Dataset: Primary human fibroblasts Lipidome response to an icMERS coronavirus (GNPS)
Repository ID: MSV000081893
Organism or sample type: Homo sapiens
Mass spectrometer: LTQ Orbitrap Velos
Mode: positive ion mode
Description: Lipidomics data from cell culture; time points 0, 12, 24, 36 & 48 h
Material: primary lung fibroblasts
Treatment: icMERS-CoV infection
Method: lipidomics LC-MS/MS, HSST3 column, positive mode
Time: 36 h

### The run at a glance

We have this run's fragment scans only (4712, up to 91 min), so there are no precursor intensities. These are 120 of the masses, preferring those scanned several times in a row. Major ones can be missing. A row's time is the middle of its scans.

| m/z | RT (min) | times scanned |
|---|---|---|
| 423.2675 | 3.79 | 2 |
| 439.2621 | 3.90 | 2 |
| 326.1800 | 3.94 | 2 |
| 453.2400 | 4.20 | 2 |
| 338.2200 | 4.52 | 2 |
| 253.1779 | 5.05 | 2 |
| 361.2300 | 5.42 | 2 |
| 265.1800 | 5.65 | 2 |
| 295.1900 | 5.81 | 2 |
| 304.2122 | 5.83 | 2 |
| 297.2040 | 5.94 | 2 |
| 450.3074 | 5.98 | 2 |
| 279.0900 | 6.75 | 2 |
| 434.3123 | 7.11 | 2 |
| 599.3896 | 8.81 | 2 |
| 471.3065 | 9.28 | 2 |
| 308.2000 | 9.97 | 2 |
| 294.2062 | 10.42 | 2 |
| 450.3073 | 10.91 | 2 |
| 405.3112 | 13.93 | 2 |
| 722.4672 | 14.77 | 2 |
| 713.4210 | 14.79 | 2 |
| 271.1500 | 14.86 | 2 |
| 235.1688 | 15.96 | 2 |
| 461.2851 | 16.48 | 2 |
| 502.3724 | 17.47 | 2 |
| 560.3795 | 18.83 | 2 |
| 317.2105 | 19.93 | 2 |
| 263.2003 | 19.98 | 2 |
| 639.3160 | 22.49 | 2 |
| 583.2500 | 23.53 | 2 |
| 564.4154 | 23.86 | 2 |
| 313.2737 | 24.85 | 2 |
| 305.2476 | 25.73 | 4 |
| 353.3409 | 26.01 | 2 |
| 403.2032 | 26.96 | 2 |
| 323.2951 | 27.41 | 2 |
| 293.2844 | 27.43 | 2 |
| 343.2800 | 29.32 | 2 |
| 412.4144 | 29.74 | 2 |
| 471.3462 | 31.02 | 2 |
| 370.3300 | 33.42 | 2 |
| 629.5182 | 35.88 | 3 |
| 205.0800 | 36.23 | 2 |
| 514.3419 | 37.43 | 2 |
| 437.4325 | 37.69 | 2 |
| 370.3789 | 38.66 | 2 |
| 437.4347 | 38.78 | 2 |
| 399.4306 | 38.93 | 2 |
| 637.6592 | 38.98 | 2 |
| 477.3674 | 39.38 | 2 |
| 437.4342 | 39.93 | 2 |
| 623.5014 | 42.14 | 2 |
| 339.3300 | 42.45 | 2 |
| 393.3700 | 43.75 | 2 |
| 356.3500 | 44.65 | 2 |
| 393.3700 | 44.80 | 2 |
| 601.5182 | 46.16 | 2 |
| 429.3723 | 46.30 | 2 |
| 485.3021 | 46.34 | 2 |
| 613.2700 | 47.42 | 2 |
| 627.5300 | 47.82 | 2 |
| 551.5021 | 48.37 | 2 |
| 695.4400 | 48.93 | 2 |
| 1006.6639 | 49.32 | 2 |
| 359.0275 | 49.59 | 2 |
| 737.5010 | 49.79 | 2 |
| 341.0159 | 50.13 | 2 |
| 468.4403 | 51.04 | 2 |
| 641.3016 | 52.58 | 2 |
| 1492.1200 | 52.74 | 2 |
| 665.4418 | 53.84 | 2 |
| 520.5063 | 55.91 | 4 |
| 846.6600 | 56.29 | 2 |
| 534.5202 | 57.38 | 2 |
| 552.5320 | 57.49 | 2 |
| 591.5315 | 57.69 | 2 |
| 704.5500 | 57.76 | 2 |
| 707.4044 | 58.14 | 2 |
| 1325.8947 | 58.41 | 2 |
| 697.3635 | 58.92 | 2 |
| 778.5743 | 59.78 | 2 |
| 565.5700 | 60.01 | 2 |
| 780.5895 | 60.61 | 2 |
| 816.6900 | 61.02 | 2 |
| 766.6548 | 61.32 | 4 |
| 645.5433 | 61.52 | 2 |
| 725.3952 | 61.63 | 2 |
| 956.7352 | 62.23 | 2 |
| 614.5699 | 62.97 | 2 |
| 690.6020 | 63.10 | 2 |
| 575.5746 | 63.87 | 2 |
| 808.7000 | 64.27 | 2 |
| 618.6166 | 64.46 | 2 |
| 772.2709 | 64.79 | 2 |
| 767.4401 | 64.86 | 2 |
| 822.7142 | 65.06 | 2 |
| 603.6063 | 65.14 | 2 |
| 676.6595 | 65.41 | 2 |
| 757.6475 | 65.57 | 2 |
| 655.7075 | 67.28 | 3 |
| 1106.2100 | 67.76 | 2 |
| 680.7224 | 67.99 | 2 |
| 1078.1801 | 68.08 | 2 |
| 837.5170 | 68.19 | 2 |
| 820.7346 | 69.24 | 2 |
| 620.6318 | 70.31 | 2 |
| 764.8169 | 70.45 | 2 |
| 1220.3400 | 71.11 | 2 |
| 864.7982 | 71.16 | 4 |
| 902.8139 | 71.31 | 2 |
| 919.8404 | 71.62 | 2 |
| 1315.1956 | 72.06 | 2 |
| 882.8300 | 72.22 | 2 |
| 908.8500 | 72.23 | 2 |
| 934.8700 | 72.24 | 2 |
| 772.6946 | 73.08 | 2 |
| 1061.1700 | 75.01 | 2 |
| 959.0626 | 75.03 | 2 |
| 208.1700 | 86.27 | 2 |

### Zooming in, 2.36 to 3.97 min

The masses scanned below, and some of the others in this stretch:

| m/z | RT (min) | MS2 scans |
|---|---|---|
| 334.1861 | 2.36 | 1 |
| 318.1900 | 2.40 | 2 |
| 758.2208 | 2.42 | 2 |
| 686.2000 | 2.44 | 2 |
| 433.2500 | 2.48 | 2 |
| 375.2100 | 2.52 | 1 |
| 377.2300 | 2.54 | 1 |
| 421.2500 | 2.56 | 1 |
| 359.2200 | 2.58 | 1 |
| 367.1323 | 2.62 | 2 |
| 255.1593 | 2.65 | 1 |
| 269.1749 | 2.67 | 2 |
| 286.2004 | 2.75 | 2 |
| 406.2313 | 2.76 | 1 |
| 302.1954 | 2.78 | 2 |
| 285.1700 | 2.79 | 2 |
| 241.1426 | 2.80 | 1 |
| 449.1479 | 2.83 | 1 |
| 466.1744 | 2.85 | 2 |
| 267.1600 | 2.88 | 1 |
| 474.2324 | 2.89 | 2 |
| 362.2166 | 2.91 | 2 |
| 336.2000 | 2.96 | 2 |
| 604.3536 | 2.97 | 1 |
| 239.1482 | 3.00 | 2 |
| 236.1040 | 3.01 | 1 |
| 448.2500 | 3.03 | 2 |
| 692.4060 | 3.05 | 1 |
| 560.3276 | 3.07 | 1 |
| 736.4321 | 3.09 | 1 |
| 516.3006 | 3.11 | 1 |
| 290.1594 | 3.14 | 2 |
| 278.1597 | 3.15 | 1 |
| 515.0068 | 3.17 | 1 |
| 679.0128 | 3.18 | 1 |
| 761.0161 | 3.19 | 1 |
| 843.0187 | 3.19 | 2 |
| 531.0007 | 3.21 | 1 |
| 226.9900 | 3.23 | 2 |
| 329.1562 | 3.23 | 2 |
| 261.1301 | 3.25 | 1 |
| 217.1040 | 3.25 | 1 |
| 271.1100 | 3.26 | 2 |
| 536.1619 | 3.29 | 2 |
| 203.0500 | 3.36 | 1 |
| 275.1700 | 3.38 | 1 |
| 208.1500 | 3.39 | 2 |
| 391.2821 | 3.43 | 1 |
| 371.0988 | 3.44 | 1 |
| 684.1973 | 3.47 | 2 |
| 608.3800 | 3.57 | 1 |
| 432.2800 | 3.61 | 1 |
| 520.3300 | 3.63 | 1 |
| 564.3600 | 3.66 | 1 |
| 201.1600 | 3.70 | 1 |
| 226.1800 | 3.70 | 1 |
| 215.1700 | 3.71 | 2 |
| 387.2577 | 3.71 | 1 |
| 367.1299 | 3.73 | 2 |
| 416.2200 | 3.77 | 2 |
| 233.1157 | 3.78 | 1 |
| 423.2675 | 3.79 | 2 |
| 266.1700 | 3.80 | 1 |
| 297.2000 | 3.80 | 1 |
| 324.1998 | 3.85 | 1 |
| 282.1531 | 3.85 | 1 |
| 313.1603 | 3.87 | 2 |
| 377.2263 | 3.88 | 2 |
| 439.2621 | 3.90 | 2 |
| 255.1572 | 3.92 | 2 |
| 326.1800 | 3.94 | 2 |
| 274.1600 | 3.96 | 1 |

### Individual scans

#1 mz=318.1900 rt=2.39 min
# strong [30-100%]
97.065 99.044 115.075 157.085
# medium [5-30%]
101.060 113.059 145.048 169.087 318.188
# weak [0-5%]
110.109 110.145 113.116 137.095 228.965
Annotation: Ion C15H28NO6+, likely [M+NH4]+ of C15H24O6; structure open.
Fragment ions:
  97.065: C6H9O+
  99.044: C5H7O2+
  101.060: C5H9O2+
  113.059: C6H9O2+
  115.075: C6H11O2+
  137.095: C9H13O+
  145.048: C6H9O4+
  157.085: C8H13O3+
  169.087: C9H13O3+
  318.188: C15H28NO6+ precursor

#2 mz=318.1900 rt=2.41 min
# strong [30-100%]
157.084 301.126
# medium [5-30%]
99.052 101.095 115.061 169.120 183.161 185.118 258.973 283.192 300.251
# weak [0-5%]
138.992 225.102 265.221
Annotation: Composition C15H28NO6+; not identified further. This scan alone may not settle the call. Some main peaks are unassigned, so the spectrum may be mixed.

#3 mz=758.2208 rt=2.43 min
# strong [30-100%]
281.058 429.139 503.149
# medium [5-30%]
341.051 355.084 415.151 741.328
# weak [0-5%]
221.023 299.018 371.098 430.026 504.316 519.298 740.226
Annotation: Reads as siloxane background ion. This scan alone may not settle the call.

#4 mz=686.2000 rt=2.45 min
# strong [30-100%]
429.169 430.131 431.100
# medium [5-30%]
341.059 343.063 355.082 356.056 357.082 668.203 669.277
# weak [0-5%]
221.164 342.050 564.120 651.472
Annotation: Reads as siloxane background ion. This scan alone may not settle the call.

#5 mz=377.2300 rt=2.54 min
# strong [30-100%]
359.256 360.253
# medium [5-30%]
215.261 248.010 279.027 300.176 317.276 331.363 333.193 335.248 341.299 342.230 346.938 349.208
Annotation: Best ion formula, uncertain: C20H34NaO5+. This scan alone may not settle the call. Some main peaks are unassigned, so the spectrum may be mixed.

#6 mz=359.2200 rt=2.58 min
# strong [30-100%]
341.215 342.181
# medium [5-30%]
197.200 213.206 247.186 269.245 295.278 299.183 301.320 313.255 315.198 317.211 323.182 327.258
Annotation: Best ion formula, uncertain: C22H31O4+.

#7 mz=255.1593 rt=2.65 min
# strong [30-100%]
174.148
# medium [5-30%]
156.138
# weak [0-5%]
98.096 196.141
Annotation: Composition C14H23O4+; not identified further. This scan alone may not settle the call. Some main peaks are unassigned, so the spectrum may be mixed.

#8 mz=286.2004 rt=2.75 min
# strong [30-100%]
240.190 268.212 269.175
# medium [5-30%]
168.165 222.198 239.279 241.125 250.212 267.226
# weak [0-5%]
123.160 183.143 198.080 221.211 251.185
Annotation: Best ion formula, uncertain: C15H28NO4+. Some main peaks are unassigned, so the spectrum may be mixed.

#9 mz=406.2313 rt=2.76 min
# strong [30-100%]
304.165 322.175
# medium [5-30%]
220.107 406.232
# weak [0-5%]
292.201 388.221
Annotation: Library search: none. Ranked ion formulas (unconfirmed): C21H32N3O5+, score 0.33.

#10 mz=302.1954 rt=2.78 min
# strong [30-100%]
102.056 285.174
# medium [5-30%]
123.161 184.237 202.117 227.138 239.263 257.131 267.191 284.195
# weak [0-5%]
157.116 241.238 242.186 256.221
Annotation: Composition C15H28NO5+; not identified further. This scan alone may not settle the call. Some main peaks are unassigned, so the spectrum may be mixed.

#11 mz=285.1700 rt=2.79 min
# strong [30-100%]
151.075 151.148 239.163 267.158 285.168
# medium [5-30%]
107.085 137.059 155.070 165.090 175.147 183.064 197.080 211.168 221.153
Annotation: Composition C15H25O5+; not identified further.
Fragment ions:
  107.085: C8H11+
  137.059: C8H9O2+
  151.075: C9H11O2+
  151.148: C11H19+
  155.070: C8H11O3+
  165.090: C10H13O2+
  175.147: C13H19+
  183.064: C9H11O4+
  197.080: C10H13O4+ loss of C5H12O
  211.168: C13H23O2+ loss of C2H2O3
  221.153: C14H21O2+ loss of CH2O2 + H2O
  239.163: C14H23O3+ loss of CH2O2
  267.158: C15H23O4+ loss of H2O
  285.168: C15H25O5+ precursor

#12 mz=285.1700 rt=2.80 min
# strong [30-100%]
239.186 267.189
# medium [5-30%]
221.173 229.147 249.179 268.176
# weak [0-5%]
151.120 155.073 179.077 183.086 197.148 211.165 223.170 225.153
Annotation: Composition C15H25O5+; not identified further. This scan alone may not settle the call. Some main peaks are unassigned, so the spectrum may be mixed.

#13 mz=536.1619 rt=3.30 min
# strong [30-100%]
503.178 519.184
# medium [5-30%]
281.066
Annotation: Reads as siloxane background ion. This scan alone may not settle the call.

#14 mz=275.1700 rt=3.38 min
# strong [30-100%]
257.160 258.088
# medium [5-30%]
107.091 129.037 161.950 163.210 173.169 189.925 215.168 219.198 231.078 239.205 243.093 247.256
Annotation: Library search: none. No formula scored well. Neutral losses: H2O to 257.160.

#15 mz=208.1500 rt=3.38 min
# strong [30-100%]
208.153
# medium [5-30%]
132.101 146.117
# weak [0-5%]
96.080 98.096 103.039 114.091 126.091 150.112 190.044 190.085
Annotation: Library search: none. No formula scored well.

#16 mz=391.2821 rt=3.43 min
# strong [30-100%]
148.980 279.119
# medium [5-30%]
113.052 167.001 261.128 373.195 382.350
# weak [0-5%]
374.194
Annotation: Best ion formula, uncertain: C24H39O4+. This scan alone may not settle the call. Some main peaks are unassigned, so the spectrum may be mixed.

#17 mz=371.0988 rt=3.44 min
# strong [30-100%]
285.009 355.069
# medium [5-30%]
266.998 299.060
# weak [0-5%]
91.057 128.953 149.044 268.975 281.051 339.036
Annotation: Reads as siloxane background ion. This scan alone may not settle the call.

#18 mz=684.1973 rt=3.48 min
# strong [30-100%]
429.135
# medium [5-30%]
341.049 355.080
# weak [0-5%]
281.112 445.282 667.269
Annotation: Reads as siloxane background ion. This scan alone may not settle the call.

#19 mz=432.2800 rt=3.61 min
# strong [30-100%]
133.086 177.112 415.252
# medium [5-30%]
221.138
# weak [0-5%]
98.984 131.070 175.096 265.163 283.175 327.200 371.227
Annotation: [M+NH4]+ of C18H38O10, probably Nonaethylene glycol, OCCOCCOCCOCCOCCOCCOCCOCCOCCO. Likely class: Organooxygen compounds.
Ranked candidates for C18H38O10 [M+NH4]+:
  Nonaethylene glycol, OCCOCCOCCOCCOCCOCCOCCOCCOCCO: 77%
  not listed: 23%
Fragment ions:
  131.070: C6H11O3+
  133.086: C6H13O3+
  177.112: C8H17O4+
  221.138: C10H21O5+
  371.227: C16H35O9+ loss of C2H7NO
  415.252: C18H39O10+ loss of NH3

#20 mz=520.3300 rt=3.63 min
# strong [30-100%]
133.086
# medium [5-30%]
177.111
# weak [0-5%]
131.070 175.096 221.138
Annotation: [M+NH4]+ of C22H46O12, probably undecaethylene glycol, OCCOCCOCCOCCOCCOCCOCCOCCOCCOCCOCCO. Likely class: Organooxygen compounds.
Ranked candidates for C22H46O12 [M+NH4]+:
  undecaethylene glycol, OCCOCCOCCOCCOCCOCCOCCOCCOCCOCCOCCO: 87%
  not listed: 13%
Fragment ions:
  131.070: C6H11O3+
  133.086: C6H13O3+
  177.111: C8H17O4+

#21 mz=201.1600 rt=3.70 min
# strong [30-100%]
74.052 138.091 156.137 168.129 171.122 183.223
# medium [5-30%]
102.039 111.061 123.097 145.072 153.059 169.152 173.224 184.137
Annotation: Best ion formula, uncertain: C10H21N2O2+. This scan alone may not settle the call. Some main peaks are unassigned, so the spectrum may be mixed.

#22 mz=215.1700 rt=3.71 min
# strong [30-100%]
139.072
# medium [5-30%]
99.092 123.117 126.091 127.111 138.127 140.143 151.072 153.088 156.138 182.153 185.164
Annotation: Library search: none. No formula scored well. Small ions: 140.143 C9H18N+.

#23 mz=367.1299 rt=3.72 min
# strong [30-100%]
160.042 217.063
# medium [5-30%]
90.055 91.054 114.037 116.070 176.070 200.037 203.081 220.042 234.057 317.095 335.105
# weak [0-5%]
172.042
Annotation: Tentatively COC(=O)C(NC(=O)Cc1ccccc1)C1NC(C(=O)O)C(C)(C)S1 (C17H22N2O5S, [M+H]+). This scan alone may not settle the call.
Ranked candidates for C17H22N2O5S [M+H]+:
  COC(=O)C(NC(=O)Cc1ccccc1)C1NC(C(=O)O)C(C)(C)S1: 65%
  not listed: 35%
Fragment ions:
  90.055: C3H8NO2+
  91.054: C7H7+
  114.037: C5H8NS+
  116.070: C5H10NO2+
  160.042: C6H10NO2S+
  172.042: C7H10NO2S+
  176.070: C10H10NO2+
  200.037: C8H10NO3S+
  203.081: C11H11N2O2+
  220.042: C11H10NO2S+
  234.057: C12H12NO2S+
  317.095: C16H17N2O3S+
  335.105: C16H19N2O4S+ loss of CH4O

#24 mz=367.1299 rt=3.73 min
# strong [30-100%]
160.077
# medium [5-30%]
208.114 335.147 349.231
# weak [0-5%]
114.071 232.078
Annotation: Composition C17H23N2O5S+; not identified further. This scan alone may not settle the call.

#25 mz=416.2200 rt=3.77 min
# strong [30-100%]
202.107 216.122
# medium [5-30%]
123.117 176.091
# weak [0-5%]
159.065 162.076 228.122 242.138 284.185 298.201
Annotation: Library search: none. Ranked ion formulas (unconfirmed): C20H35NO6P+, score 0.24. Small ions: 123.117 C9H15+.

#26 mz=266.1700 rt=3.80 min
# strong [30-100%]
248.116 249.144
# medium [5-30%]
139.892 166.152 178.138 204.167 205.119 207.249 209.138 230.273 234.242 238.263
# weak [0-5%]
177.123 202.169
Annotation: Composition C13H25NNaO3+; not identified further. This ion alone may not settle the call.

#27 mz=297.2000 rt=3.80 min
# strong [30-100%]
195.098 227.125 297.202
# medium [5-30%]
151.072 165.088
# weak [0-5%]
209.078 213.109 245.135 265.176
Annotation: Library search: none. Ranked ion formulas (unconfirmed): C12H29N2O6+, score 0.10.

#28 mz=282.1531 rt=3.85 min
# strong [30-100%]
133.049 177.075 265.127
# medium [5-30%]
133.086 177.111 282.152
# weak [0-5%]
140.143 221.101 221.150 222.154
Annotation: Tentatively 1,3,6,9,12,15-hexaoxacycloheptadecan-2-one, O=C1OCCOCCOCCOCCOCCO1 (C11H20O7, [M+NH4]+).
Ranked candidates for C11H20O7 [M+NH4]+:
  1,3,6,9,12,15-hexaoxacycloheptadecan-2-one, O=C1OCCOCCOCCOCCOCCO1: 69%
  1,3,6,9,12,15-hexaoxacycloheptadecan-4-one, O=C1COCCOCCOCCOCCOCO1: 3%
  not listed: 28%
Fragment ions:
  133.049: C5H9O4+
  133.086: C6H13O3+
  177.075: C7H13O5+
  177.111: C8H17O4+
  265.127: C11H21O7+ loss of NH3
  282.152: C11H24NO7+ precursor

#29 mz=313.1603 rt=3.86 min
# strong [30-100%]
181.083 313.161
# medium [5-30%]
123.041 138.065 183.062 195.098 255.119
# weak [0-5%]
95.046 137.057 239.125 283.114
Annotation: Ion C14H26NaO6+, likely [M+Na]+ of C14H26O6; structure open.
Fragment ions:
  123.041: C5H8NaO2+
  181.083: C8H14NaO3+
  183.062: C7H12NaO4+
  195.098: C9H16NaO3+
  255.119: C11H20NaO5+ loss of C3H6O
  313.161: C14H26NaO6+ precursor

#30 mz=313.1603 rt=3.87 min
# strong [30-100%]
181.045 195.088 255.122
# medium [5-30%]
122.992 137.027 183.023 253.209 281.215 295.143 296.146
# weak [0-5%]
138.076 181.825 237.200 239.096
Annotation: Best ion formula, uncertain: C14H26NaO6+. This scan alone may not settle the call. Some main peaks are unassigned, so the spectrum may be mixed.

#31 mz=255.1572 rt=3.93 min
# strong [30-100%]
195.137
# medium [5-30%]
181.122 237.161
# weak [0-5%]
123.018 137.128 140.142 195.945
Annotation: Ion C14H23O4+, likely [M+H]+ of C14H22O4; structure open. This scan alone may not settle the call.
Fragment ions:
  181.122: C11H17O2+ loss of C3H6O2
  195.137: C12H19O2+ loss of C2H4O2

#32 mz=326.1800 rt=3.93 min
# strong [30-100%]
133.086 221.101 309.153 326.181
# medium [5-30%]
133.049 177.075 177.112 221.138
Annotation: Tentatively 1,3,6,9,12,15,18-heptaoxacycloicosan-2-one, O=C1OCCOCCOCCOCCOCCOCCO1 (C13H24O8, [M+NH4]+).
Ranked candidates for C13H24O8 [M+NH4]+:
  1,3,6,9,12,15,18-heptaoxacycloicosan-2-one, O=C1OCCOCCOCCOCCOCCOCCO1: 70%
  1,4,7,10,13,16-hexaoxacyclooctadecane-2-carboxylic acid, O=C(O)C1COCCOCCOCCOCCOCCO1: 5%
  not listed: 25%
Fragment ions:
  133.049: C5H9O4+
  133.086: C6H13O3+
  177.075: C7H13O5+
  177.112: C8H17O4+
  221.101: C9H17O6+
  221.138: C10H21O5+
  309.153: C13H25O8+ loss of NH3
  326.181: C13H28NO8+ precursor

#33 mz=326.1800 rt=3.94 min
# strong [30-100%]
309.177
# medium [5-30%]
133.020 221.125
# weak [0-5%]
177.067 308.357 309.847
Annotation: Composition C13H28NO8+; not identified further. This scan alone may not settle the call.

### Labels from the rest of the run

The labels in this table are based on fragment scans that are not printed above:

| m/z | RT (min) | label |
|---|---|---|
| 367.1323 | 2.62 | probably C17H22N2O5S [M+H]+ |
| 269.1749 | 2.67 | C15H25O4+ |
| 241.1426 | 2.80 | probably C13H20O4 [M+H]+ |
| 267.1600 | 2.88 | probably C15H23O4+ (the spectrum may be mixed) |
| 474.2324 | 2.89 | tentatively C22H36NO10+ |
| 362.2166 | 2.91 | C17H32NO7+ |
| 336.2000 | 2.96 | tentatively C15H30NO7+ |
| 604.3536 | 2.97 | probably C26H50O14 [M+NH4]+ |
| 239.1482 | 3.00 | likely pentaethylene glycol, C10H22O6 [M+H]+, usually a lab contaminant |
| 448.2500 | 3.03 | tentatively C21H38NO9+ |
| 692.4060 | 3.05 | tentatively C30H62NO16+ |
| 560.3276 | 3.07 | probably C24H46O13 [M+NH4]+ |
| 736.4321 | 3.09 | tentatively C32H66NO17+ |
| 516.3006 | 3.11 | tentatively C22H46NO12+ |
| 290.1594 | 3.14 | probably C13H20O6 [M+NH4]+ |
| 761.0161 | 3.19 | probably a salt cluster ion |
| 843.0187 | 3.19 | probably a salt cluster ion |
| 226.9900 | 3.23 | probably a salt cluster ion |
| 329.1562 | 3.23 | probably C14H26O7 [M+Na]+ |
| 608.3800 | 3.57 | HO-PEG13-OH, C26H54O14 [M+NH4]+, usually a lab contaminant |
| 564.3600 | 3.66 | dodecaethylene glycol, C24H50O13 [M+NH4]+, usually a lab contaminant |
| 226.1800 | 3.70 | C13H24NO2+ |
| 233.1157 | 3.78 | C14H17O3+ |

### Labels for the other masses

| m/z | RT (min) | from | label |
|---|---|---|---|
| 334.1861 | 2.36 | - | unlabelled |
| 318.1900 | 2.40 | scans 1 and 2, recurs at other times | probably C15H24O6 [M+NH4]+ (perhaps background, or a peak's tail) |
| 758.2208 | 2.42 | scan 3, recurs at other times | probably a siloxane background ion (perhaps background, or a peak's tail) |
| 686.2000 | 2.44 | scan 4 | probably a siloxane background ion |
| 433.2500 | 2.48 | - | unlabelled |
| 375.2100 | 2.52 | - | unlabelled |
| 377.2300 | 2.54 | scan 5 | tentatively C20H34NaO5+ (the spectrum may be mixed) |
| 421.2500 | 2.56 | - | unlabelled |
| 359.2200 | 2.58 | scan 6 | tentatively C22H31O4+ |
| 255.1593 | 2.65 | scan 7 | probably C14H23O4+ (the spectrum may be mixed) |
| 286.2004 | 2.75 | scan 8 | tentatively C15H28NO4+ (the spectrum may be mixed) |
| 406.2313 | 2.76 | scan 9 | unlabelled |
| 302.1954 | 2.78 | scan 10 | probably C15H28NO5+ (the spectrum may be mixed) |
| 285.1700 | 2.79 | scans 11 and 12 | C15H25O5+ |
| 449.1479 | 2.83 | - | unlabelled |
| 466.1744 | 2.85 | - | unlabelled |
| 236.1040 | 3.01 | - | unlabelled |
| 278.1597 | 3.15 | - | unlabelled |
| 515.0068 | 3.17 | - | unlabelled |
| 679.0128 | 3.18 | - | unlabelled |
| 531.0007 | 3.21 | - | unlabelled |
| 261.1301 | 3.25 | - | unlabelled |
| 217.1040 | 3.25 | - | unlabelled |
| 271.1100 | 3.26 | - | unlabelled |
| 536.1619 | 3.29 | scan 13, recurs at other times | probably a siloxane background ion (perhaps background, or a peak's tail) |
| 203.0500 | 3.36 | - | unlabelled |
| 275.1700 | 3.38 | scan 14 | unlabelled |
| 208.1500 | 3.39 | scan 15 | unlabelled |
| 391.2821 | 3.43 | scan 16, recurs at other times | tentatively C24H39O4+ (the spectrum may be mixed) (perhaps background, or a peak's tail) |
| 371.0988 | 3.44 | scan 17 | probably a siloxane background ion |
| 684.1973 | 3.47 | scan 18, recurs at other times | probably a siloxane background ion (perhaps background, or a peak's tail) |
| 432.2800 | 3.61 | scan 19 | likely Nonaethylene glycol, C18H38O10 [M+NH4]+, usually a lab contaminant |
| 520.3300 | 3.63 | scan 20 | likely undecaethylene glycol, C22H46O12 [M+NH4]+, usually a lab contaminant |
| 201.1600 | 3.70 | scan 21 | tentatively C10H21N2O2+ (the spectrum may be mixed) |
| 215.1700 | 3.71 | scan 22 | unlabelled |
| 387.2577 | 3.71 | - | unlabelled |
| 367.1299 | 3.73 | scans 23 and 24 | tentatively COC(=O)C(NC(=O)Cc1ccccc1)C1NC(C(=O)O)C(C)(C)S1, C17H22N2O5S [M+H]+ |
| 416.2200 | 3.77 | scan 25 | unlabelled |
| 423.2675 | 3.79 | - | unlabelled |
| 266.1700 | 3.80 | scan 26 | probably C13H25NNaO3+ |
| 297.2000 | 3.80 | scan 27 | unlabelled |
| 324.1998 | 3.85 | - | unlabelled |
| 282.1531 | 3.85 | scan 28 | tentatively 1,3,6,9,12,15-hexaoxacycloheptadecan-2-one, C11H20O7 [M+NH4]+, usually a lab contaminant |
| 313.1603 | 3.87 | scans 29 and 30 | probably C14H26O6 [M+Na]+ |
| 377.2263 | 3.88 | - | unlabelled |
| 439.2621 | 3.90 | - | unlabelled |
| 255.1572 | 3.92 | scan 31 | probably C14H22O4 [M+H]+ |
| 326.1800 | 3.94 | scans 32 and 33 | tentatively 1,3,6,9,12,15,18-heptaoxacycloicosan-2-one, C13H24O8 [M+NH4]+, usually a lab contaminant |
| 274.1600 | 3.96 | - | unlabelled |